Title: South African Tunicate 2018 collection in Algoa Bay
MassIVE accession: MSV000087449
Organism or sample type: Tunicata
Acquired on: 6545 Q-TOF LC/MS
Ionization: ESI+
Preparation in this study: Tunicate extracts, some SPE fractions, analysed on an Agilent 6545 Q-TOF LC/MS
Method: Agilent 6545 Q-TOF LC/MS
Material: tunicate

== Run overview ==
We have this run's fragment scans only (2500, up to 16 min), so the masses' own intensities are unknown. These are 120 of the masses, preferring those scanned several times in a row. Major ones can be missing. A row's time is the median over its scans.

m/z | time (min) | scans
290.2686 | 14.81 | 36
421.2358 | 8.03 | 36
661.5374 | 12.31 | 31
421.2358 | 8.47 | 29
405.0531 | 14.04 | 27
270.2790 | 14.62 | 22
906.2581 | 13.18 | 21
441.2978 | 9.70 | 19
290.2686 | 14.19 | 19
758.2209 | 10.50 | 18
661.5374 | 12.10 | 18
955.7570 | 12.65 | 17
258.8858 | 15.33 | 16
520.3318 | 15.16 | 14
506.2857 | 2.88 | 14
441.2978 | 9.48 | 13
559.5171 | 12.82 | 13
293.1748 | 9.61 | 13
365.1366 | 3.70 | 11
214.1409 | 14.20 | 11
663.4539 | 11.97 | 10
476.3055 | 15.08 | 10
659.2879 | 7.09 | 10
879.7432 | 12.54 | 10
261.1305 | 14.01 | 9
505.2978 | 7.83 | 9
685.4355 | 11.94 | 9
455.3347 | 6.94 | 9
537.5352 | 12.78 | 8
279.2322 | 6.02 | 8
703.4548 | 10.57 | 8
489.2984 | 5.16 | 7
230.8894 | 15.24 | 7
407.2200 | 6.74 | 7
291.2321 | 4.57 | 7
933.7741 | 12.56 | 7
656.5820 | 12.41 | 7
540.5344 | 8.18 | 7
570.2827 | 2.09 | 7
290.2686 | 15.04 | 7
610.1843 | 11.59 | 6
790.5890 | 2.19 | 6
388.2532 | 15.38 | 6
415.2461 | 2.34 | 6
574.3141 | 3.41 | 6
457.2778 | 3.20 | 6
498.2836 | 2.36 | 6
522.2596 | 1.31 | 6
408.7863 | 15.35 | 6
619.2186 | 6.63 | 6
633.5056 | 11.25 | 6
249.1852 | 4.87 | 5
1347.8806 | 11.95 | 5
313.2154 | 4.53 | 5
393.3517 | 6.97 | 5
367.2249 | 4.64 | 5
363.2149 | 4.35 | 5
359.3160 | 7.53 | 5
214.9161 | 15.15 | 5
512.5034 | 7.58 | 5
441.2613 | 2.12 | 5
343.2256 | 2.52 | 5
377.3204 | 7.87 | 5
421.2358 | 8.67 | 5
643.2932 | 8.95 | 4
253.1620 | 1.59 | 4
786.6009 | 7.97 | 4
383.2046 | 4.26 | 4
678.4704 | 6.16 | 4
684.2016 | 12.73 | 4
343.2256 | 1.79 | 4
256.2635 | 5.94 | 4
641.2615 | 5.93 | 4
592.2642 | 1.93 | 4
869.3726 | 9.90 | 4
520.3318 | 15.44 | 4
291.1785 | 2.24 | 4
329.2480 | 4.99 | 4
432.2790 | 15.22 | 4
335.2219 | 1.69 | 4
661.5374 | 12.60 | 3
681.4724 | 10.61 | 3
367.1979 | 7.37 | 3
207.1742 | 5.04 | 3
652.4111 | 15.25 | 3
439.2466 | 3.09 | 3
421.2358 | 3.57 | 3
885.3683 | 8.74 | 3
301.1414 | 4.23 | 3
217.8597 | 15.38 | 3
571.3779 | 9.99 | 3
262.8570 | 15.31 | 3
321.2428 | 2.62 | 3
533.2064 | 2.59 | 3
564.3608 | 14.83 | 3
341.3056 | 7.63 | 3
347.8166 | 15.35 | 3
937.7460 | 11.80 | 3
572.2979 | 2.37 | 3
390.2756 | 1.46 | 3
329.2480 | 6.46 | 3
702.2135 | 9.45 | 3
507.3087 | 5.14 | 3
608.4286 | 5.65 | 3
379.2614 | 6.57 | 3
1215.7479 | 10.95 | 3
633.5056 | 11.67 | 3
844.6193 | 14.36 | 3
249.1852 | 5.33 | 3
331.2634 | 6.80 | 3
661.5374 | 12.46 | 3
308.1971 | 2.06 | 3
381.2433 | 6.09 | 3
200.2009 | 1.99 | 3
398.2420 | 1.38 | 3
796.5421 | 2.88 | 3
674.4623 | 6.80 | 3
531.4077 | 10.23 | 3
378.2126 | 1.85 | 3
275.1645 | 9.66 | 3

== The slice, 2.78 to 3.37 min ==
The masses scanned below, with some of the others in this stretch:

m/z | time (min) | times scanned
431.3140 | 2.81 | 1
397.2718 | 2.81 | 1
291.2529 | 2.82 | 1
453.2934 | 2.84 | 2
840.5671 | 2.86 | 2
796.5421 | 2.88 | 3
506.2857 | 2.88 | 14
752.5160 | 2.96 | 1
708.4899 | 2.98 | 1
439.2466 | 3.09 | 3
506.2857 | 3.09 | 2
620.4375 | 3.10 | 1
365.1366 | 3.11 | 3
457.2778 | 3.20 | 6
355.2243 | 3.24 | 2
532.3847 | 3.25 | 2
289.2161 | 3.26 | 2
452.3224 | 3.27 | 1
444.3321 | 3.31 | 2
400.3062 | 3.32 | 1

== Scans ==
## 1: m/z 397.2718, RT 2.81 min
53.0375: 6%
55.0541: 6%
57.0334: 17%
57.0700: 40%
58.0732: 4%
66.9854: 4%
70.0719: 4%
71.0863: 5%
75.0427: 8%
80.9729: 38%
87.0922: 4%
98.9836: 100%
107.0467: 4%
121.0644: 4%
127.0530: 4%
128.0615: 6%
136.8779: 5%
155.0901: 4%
A weak lead: LPA O-16:0, C19H41O6P, [M+H]+. Estimated probability 0.64.
Assigned peaks: 55.0541: C4H7+ | 57.0334: C3H5O+ | 57.0700: C4H9+ | 71.0863: C5H11+ | 80.9729: H2O3P+ | 98.9836: H4O4P+ | 121.0644: C8H9O+

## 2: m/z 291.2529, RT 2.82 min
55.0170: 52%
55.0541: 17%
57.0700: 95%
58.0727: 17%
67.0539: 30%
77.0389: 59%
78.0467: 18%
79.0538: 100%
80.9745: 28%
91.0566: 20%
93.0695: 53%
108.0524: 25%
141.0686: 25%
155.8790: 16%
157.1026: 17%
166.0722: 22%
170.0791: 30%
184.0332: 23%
Tentative composition C16H35O4+. Estimated probability 0.64.
Possible structures for C16H34O4 [M+H]+ (probability): 4-(1-hydroxyoctan-4-ylperoxy)octan-1-ol, CCCCC(CCCO)OOC(CCCC)CCCO, p=18% | 5-(8-hydroxyoctan-4-ylperoxy)octan-1-ol, CCCC(CCCCO)OOC(CCC)CCCCO, p=17% | Luperox 101, CC(C)(C)OOC(C)(C)CCC(C)(C)OOC(C)(C)C, p=10% | not listed, p=55%
Assigned peaks: 55.0170: C3H3O+ | 55.0541: C4H7+ | 57.0700: C4H9+ | 67.0539: C5H7+ | 77.0389: C6H5+ | 78.0467: C6H6+• | 79.0538: C6H7+ | 93.0695: C7H9+

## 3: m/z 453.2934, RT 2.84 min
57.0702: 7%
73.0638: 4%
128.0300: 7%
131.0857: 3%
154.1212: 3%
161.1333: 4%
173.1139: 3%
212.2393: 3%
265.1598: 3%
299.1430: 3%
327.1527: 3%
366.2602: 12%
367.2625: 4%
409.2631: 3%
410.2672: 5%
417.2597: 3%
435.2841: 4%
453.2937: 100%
Tentative composition C22H42N2NaO6+. This ion alone may not settle the call. Estimated probability 0.79.
Assigned peaks: 57.0702: C4H9+ | 73.0638: C4H9O+ | 131.0857: C10H11+ | 161.1333: C12H17+ | 327.1527: C13H24N2NaO6+ | 366.2602: C19H37NNaO4+ (loss of C3H5NO2) | 435.2841: C22H40N2NaO5+ (loss of H2O) | 453.2937: precursor

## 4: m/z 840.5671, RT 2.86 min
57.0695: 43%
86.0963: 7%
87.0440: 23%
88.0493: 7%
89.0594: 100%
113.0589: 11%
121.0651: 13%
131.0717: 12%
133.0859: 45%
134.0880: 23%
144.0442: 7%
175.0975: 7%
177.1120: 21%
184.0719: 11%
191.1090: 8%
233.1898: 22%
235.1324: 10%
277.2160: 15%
[M+NH4]+ of C42H78O15, probably Triton X-100.14, CC(C)(C)CC(C)(C)c1ccc(OCCOCCOCCOCCOCCOCCOCCOCCOCCOCCOCCOCCOCCOCCO)cc1. Estimated probability 0.72. Class: Benzene and substituted derivatives.
Possible structures for C42H78O15 [M+NH4]+ (probability): Triton X-100.14, CC(C)(C)CC(C)(C)c1ccc(OCCOCCOCCOCCOCCOCCOCCOCCOCCOCCOCCOCCOCCOCCO)cc1, p=72% | CCCCCCCCc1ccc(OCCOCCOCCOCCOCCOCCOCCOCCOCCOCCOCCOCCOCCOCCO)cc1, p=3% | not listed, p=25%
Assigned peaks: 57.0695: C4H9+ | 87.0440: C4H7O2+ | 89.0594: C4H9O2+ | 113.0589: C6H9O2+ | 121.0651: C8H9O+ | 133.0859: C6H13O3+ | 177.1120: C8H17O4+ | 233.1898: C16H25O+ | 235.1324: C14H19O3+ | 277.2160: C18H29O2+

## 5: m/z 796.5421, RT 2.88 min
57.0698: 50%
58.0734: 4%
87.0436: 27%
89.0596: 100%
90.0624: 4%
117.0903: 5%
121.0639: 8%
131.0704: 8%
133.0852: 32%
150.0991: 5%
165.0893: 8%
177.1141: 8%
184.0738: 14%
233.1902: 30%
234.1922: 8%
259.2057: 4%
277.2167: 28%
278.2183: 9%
Ion C40H78NO14+, likely [M+NH4]+ of C40H74O14; structure open. Estimated probability 0.94. Class: Benzene and substituted derivatives.
Possible structures for C40H74O14 [M+NH4]+ (probability): Triton X-100.13, CC(C)(C)CC(C)(C)c1ccc(OCCOCCOCCOCCOCCOCCOCCOCCOCCOCCOCCOCCOCCO)cc1, p=48% | CCCCCCCCc1ccc(OCCOCCOCCOCCOCCOCCOCCOCCOCCOCCOCCOCCOCCO)cc1, p=15% | not listed, p=37%
Assigned peaks: 57.0698: C4H9+ | 87.0436: C4H7O2+ | 89.0596: C4H9O2+ | 117.0903: C6H13O2+ | 121.0639: C8H9O+ | 131.0704: C6H11O3+ | 133.0852: C6H13O3+ | 233.1902: C16H25O+ | 259.2057: C18H27O+ | 277.2167: C18H29O2+

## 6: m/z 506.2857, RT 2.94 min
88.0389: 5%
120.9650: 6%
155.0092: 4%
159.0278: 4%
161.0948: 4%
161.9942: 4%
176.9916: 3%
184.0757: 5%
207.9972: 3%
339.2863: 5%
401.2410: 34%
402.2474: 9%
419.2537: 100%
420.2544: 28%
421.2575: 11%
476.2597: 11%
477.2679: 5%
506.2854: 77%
Probably LPS O-16:0, C22H46NO8P, as [M+Na]+. Estimated probability 0.84.
Assigned peaks: 88.0389: C3H6NO2+ | 184.0757: C12H10NO+ | 339.2863: C19H40NaO3+ | 401.2410: C19H39NaO5P+ | 506.2854: precursor

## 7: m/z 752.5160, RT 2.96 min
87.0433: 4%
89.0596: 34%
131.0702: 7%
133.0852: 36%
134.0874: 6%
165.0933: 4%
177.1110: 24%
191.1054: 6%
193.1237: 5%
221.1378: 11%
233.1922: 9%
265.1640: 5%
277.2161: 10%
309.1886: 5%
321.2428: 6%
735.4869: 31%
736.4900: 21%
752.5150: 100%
Ion C38H74NO13+, likely [M+NH4]+ of C38H70O13; structure open. Estimated probability 0.87.
Possible structures for C38H70O13 [M+NH4]+ (probability): CC(C)(C)CC(C)(C)c1ccc(OCCOCCOCCOCCOCCOCCOCCOCCOCCOCCOCCOCCO)cc1, p=48% | CCCCCCCCc1ccc(OCCOCCOCCOCCOCCOCCOCCOCCOCCOCCOCCOCCO)cc1, p=7% | not listed, p=45%
Assigned peaks: 87.0433: C4H7O2+ | 89.0596: C4H9O2+ | 131.0702: C6H11O3+ | 133.0852: C6H13O3+ | 177.1110: C8H17O4+ | 221.1378: C10H21O5+ | 265.1640: C12H25O6+ | 277.2161: C18H29O2+ | 321.2428: C20H33O3+ | 735.4869: C38H71O13+ (loss of NH3) | 752.5150: precursor

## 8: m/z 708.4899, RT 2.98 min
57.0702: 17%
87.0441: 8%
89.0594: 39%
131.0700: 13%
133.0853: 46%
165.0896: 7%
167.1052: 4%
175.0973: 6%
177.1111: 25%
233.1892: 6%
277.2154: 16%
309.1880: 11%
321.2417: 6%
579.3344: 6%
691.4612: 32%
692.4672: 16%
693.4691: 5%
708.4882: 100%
Tentative composition C36H70NO12+. A better scan would help confirm this. Estimated probability 0.80.
Assigned peaks: 57.0702: C4H9+ | 87.0441: C4H7O2+ | 89.0594: C4H9O2+ | 131.0700: C6H11O3+ | 133.0853: C6H13O3+ | 175.0973: C8H15O4+ | 177.1111: C8H17O4+ | 233.1892: C16H25O+ | 277.2154: C18H29O2+ | 321.2417: C20H33O3+ | 579.3344: C28H51O12+ | 691.4612: C36H67O12+ (loss of NH3) | 708.4882: precursor

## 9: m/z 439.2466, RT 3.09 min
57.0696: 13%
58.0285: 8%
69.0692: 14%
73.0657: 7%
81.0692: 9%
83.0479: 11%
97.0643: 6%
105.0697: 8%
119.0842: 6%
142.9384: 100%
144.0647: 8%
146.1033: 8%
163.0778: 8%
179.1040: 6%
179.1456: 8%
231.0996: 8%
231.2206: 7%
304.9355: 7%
Low-mass fragments fit 144.0647 C6H10NO3+, 105.0697 C8H9+, 81.0692 C6H9+, 69.0692 C5H9+, 58.0285 C2H4NO+, 57.0696 C4H9+. No formula scored well. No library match.

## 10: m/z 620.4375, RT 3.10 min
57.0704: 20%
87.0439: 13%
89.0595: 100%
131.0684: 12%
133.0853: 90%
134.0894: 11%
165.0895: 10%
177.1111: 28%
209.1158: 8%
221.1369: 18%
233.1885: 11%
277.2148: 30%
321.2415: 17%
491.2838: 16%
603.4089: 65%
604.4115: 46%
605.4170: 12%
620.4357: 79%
[M+NH4]+ of C32H58O10; best candidate, uncertain: Igepal CA, CC(C)(C)CC(C)(C)c1ccc(OCCOCCOCCOCCOCCOCCOCCOCCOCCO)cc1. Estimated probability 0.63. Class: Benzene and substituted derivatives.
Possible structures for C32H58O10 [M+NH4]+ (probability): Igepal CA, CC(C)(C)CC(C)(C)c1ccc(OCCOCCOCCOCCOCCOCCOCCOCCOCCO)cc1, p=63% | CCCCCCCCc1ccc(OCCOCCOCCOCCOCCOCCOCCOCCOCCO)cc1, p=6% | not listed, p=31%
Assigned peaks: 57.0704: C4H9+ | 87.0439: C4H7O2+ | 89.0595: C4H9O2+ | 133.0853: C6H13O3+ | 177.1111: C8H17O4+ | 233.1885: C16H25O+ | 277.2148: C18H29O2+ | 321.2415: C20H33O3+ | 491.2838: C24H43O10+ | 603.4089: C32H59O10+ (loss of NH3) | 620.4357: precursor

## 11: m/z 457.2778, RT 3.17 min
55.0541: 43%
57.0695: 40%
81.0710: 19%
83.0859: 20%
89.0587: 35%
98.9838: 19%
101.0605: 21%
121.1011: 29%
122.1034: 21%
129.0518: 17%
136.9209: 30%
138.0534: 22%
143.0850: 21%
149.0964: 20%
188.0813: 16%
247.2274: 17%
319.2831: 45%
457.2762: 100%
[M+Na]+ of C22H42O8, probably Bis[2-(2-butoxyethoxy)ethyl] hexandioate, CCCCOCCOCCOC(=O)CCCCC(=O)OCCOCCOCCCC. A better scan would help confirm this. Estimated probability 0.74.
Possible structures for C22H42O8 [M+Na]+ (probability): Bis[2-(2-butoxyethoxy)ethyl] hexandioate, CCCCOCCOCCOC(=O)CCCCC(=O)OCCOCCOCCCC, p=74% | not listed, p=26%
Assigned peaks: 55.0541: C4H7+ | 57.0695: C4H9+ | 83.0859: C6H11+ | 89.0587: C4H9O2+ | 101.0605: C5H9O2+ | 121.1011: C9H13+ | 129.0518: C4H10NaO3+ | 143.0850: C11H11+ | 149.0964: C10H13O+ | 247.2274: C14H31O3+ | 319.2831: C18H39O4+ | 457.2762: precursor

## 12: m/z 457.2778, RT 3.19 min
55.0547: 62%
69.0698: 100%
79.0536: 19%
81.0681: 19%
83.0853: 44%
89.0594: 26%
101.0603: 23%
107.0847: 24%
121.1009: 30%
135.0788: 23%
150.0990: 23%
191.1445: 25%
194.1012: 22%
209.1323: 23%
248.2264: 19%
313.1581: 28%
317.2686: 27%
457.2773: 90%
[M+Na]+ of C22H42O8, probably Bis[2-(2-butoxyethoxy)ethyl] hexandioate, CCCCOCCOCCOC(=O)CCCCC(=O)OCCOCCOCCCC. A better scan would help confirm this. Estimated probability 0.73.
Possible structures for C22H42O8 [M+Na]+ (probability): Bis[2-(2-butoxyethoxy)ethyl] hexandioate, CCCCOCCOCCOC(=O)CCCCC(=O)OCCOCCOCCCC, p=73% | not listed, p=27%
Assigned peaks: 55.0547: C4H7+ | 69.0698: C5H9+ | 79.0536: C6H7+ | 83.0853: C6H11+ | 89.0594: C4H9O2+ | 101.0603: C5H9O2+ | 107.0847: C8H11+ | 121.1009: C9H13+ | 135.0788: C7H12NaO+ | 209.1323: C16H17+ | 317.2686: C18H37O4+ | 457.2773: precursor

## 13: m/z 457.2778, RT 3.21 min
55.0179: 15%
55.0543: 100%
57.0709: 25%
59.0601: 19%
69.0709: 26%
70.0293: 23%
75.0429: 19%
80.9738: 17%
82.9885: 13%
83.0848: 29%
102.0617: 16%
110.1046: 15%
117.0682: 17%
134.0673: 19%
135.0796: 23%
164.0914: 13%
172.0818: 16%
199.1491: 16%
[M+Na]+ of C22H42O8, probably Bis[2-(2-butoxyethoxy)ethyl] hexandioate, CCCCOCCOCCOC(=O)CCCCC(=O)OCCOCCOCCCC. A better scan would help confirm this. Estimated probability 0.73.
Possible structures for C22H42O8 [M+Na]+ (probability): Bis[2-(2-butoxyethoxy)ethyl] hexandioate, CCCCOCCOCCOC(=O)CCCCC(=O)OCCOCCOCCCC, p=73% | not listed, p=27%
Assigned peaks: 55.0179: C3H3O+ | 55.0543: C4H7+ | 83.0848: C6H11+ | 135.0796: C9H11O+ | 199.1491: C15H19+

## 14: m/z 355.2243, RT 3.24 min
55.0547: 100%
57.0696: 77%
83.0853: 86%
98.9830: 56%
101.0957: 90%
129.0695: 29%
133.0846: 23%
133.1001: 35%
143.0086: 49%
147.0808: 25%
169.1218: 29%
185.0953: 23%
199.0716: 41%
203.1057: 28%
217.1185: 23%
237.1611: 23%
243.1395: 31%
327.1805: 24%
Tentative composition C16H36O6P+.

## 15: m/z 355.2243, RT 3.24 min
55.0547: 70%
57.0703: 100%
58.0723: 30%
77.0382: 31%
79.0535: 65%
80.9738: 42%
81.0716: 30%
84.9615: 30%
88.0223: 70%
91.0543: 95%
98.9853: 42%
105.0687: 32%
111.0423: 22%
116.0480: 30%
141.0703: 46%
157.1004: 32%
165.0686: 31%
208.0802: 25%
Tentative composition C21H32NaO3+. Estimated probability 0.78.
Assigned peaks: 55.0547: C4H7+ | 57.0703: C4H9+ | 77.0382: C6H5+ | 79.0535: C6H7+ | 91.0543: C7H7+ | 111.0423: C4H8NaO2+ | 141.0703: C11H9+ | 157.1004: C12H13+

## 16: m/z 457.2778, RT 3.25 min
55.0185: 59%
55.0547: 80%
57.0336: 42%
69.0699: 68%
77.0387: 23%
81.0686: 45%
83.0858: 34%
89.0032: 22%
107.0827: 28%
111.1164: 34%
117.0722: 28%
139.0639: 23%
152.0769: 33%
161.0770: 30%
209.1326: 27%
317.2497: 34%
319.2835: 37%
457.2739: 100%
[M+Na]+ of C22H42O8; best candidate, uncertain: Bis[2-(2-butoxyethoxy)ethyl] hexandioate, CCCCOCCOCCOC(=O)CCCCC(=O)OCCOCCOCCCC. A better scan would help confirm this. Estimated probability 0.66.
Possible structures for C22H42O8 [M+Na]+ (probability): Bis[2-(2-butoxyethoxy)ethyl] hexandioate, CCCCOCCOCCOC(=O)CCCCC(=O)OCCOCCOCCCC, p=66% | not listed, p=34%
Assigned peaks: 55.0185: C3H3O+ | 55.0547: C4H7+ | 57.0336: C3H5O+ | 69.0699: C5H9+ | 77.0387: C6H5+ | 83.0858: C6H11+ | 111.1164: C8H15+ | 209.1326: C16H17+ | 319.2835: C18H39O4+ | 457.2739: precursor

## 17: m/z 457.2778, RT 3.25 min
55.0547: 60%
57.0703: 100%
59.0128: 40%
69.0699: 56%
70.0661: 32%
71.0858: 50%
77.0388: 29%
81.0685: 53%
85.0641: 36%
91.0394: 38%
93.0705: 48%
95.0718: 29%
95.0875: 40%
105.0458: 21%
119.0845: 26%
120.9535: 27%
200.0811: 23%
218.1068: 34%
Low-mass fragments fit 93.0705 C7H9+, 91.0394 C3H7O3+, 77.0388 C6H5+, 71.0858 C5H11+, 69.0699 C5H9+, 59.0128 C2H3O2+, 57.0703 C4H9+, 55.0547 C4H7+. No formula scored well. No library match.

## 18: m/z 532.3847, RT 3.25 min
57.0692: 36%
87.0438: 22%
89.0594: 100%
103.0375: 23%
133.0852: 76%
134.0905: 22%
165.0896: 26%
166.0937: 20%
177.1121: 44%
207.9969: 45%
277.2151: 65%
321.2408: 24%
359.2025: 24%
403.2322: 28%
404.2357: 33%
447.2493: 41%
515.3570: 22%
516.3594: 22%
Tentative composition C28H54NO8+. Estimated probability 0.81.
Possible structures for C28H50O8 [M+NH4]+ (probability): CC(C)(C)CC(C)(C)c1ccc(OCCOCCOCCOCCOCCOCCOCCO)cc1, p=32% | CCCCCCCCc1ccc(OCCOCCOCCOCCOCCOCCOCCO)cc1, p=8% | not listed, p=60%
Assigned peaks: 57.0692: C4H9+ | 87.0438: C4H7O2+ | 277.2151: C18H29O2+ | 403.2322: C20H35O8+ | 515.3570: C28H51O8+ (loss of NH3)

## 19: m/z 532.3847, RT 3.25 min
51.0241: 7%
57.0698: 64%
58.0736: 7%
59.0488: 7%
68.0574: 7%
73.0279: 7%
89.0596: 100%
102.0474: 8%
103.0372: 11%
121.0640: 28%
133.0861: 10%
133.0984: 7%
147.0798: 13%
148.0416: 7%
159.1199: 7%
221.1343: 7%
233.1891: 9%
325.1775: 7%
Ion C28H54NO8+, likely [M+NH4]+ of C28H50O8; structure open. Estimated probability 0.74.
Possible structures for C28H50O8 [M+NH4]+ (probability): CC(C)(C)CC(C)(C)c1ccc(OCCOCCOCCOCCOCCOCCOCCO)cc1, p=38% | CCCCCCCCc1ccc(OCCOCCOCCOCCOCCOCCOCCO)cc1, p=5% | not listed, p=57%
Assigned peaks: 57.0698: C4H9+ | 59.0488: C3H7O+ | 73.0279: C3H5O2+ | 121.0640: C8H9O+ | 147.0798: C10H11O+ | 233.1891: C16H25O+

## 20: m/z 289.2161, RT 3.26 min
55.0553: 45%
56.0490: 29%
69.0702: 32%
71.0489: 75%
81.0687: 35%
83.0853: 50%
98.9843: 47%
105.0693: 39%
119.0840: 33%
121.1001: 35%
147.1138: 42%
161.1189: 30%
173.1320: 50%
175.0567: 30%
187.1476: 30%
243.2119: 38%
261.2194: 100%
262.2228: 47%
The ion is C19H29O2+.

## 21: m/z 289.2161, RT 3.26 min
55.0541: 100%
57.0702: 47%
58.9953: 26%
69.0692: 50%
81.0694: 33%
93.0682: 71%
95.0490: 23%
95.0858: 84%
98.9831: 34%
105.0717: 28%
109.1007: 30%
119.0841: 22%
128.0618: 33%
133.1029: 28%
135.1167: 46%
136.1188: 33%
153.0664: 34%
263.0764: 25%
The ion is C19H29O2+.

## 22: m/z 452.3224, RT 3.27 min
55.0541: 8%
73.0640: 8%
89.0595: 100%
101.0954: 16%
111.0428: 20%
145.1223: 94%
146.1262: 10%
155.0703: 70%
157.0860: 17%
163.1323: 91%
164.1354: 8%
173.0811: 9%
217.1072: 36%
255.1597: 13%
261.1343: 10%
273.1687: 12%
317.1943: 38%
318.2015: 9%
Elutes with scan 11, and the two masses fit one molecule, C22H42O8, as [M+Na]+ there and [M+NH4]+ here. [M+NH4]+ of C22H42O8; best candidate, uncertain: Bis[2-(2-butoxyethoxy)ethyl] hexandioate, CCCCOCCOCCOC(=O)CCCCC(=O)OCCOCCOCCCC. Estimated probability 0.69.
Possible structures for C22H42O8 [M+NH4]+ (probability): Bis[2-(2-butoxyethoxy)ethyl] hexandioate, CCCCOCCOCCOC(=O)CCCCC(=O)OCCOCCOCCCC, p=69% | not listed, p=31%
Assigned peaks: 55.0541: C4H7+ | 73.0640: C4H9O+ | 89.0595: C4H9O2+ | 101.0954: C6H13O+ | 145.1223: C8H17O2+ | 155.0703: C8H11O3+ | 157.0860: C8H13O3+ | 163.1323: C8H19O3+ | 173.0811: C8H13O4+ | 217.1072: C10H17O5+

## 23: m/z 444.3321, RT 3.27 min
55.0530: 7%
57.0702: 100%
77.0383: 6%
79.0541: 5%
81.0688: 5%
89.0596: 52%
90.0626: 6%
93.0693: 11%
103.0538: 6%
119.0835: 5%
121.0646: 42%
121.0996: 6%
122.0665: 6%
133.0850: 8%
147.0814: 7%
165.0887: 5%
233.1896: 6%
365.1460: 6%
The ion is C24H46NO6+. Estimated probability 0.94.
Possible structures for C24H42O6 [M+NH4]+ (probability): CC(C)(C)CC(C)(C)c1ccc(OCCOCCOCCOCCOCCO)cc1, p=13% | not listed, p=87%
Assigned peaks: 57.0702: C4H9+ | 77.0383: C6H5+ | 79.0541: C6H7+ | 93.0693: C7H9+ | 103.0538: C8H7+ | 121.0646: C8H9O+ | 233.1896: C16H25O+

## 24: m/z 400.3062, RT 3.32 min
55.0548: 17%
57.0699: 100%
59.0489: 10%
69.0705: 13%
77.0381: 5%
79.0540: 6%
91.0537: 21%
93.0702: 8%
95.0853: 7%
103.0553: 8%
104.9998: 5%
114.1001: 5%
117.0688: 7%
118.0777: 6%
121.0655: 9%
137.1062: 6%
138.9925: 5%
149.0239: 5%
Tentative composition C22H42NO5+. Estimated probability 0.81.
Assigned peaks: 55.0548: C4H7+ | 57.0699: C4H9+ | 59.0489: C3H7O+ | 69.0705: C5H9+ | 77.0381: C6H5+ | 79.0540: C6H7+ | 91.0537: C7H7+ | 93.0702: C7H9+ | 95.0853: C7H11+ | 117.0688: C9H9+ | 121.0655: C8H9O+ | 149.0239: C8H5O3+

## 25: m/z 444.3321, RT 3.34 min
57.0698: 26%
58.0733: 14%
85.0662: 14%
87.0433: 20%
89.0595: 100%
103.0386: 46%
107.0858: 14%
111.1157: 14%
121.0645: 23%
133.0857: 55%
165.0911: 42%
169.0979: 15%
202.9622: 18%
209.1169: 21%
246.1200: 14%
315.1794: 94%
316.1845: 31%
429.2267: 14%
The ion is C24H46NO6+. Estimated probability 0.99.
Assigned peaks: 57.0698: C4H9+ | 87.0433: C4H7O2+ | 103.0386: C4H7O3+ | 107.0858: C8H11+ | 121.0645: C8H9O+ | 165.0911: C10H13O2+ | 209.1169: C12H17O3+ | 315.1794: C16H27O6+

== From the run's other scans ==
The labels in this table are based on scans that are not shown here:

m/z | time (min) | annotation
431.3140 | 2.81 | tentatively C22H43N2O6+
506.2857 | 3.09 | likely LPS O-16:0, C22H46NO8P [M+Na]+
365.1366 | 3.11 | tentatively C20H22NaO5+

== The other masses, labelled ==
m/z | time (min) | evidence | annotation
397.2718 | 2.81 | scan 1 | tentatively LPA O-16:0, C19H41O6P [M+H]+
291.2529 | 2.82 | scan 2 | tentatively C16H35O4+
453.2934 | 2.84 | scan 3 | tentatively C22H42N2NaO6+
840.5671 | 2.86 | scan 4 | likely Triton X-100.14, C42H78O15 [M+NH4]+, usually a lab contaminant
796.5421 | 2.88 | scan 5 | probably C40H74O14 [M+NH4]+
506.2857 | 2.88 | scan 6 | likely LPS O-16:0, C22H46NO8P [M+Na]+
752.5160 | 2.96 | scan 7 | probably C38H70O13 [M+NH4]+
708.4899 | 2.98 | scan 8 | tentatively C36H70NO12+
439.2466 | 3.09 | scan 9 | no label
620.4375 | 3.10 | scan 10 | tentatively Igepal CA, C32H58O10 [M+NH4]+, usually a lab contaminant
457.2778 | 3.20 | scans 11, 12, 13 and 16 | likely Bis[2-(2-butoxyethoxy)ethyl] hexandioate, C22H42O8 [M+Na]+, usually a lab contaminant
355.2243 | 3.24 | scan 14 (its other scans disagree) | tentatively C16H36O6P+
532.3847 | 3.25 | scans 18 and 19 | probably C28H50O8 [M+NH4]+
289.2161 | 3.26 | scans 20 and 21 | probably C19H29O2+
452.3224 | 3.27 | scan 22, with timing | probably [M+NH4]+ of the molecule that gives 457.2778 (likely Bis[2-(2-butoxyethoxy)ethyl] hexandioate), usually a lab contaminant
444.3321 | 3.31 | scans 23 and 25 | C24H46NO6+
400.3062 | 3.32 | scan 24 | tentatively C22H42NO5+

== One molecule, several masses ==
- At 3.20 min, 2 masses probably come from one molecule, likely Bis[2-(2-butoxyethoxy)ethyl] hexandioate (C22H42O8), usually a lab contaminant: 457.2778 [M+Na]+ and 452.3224 [M+NH4]+.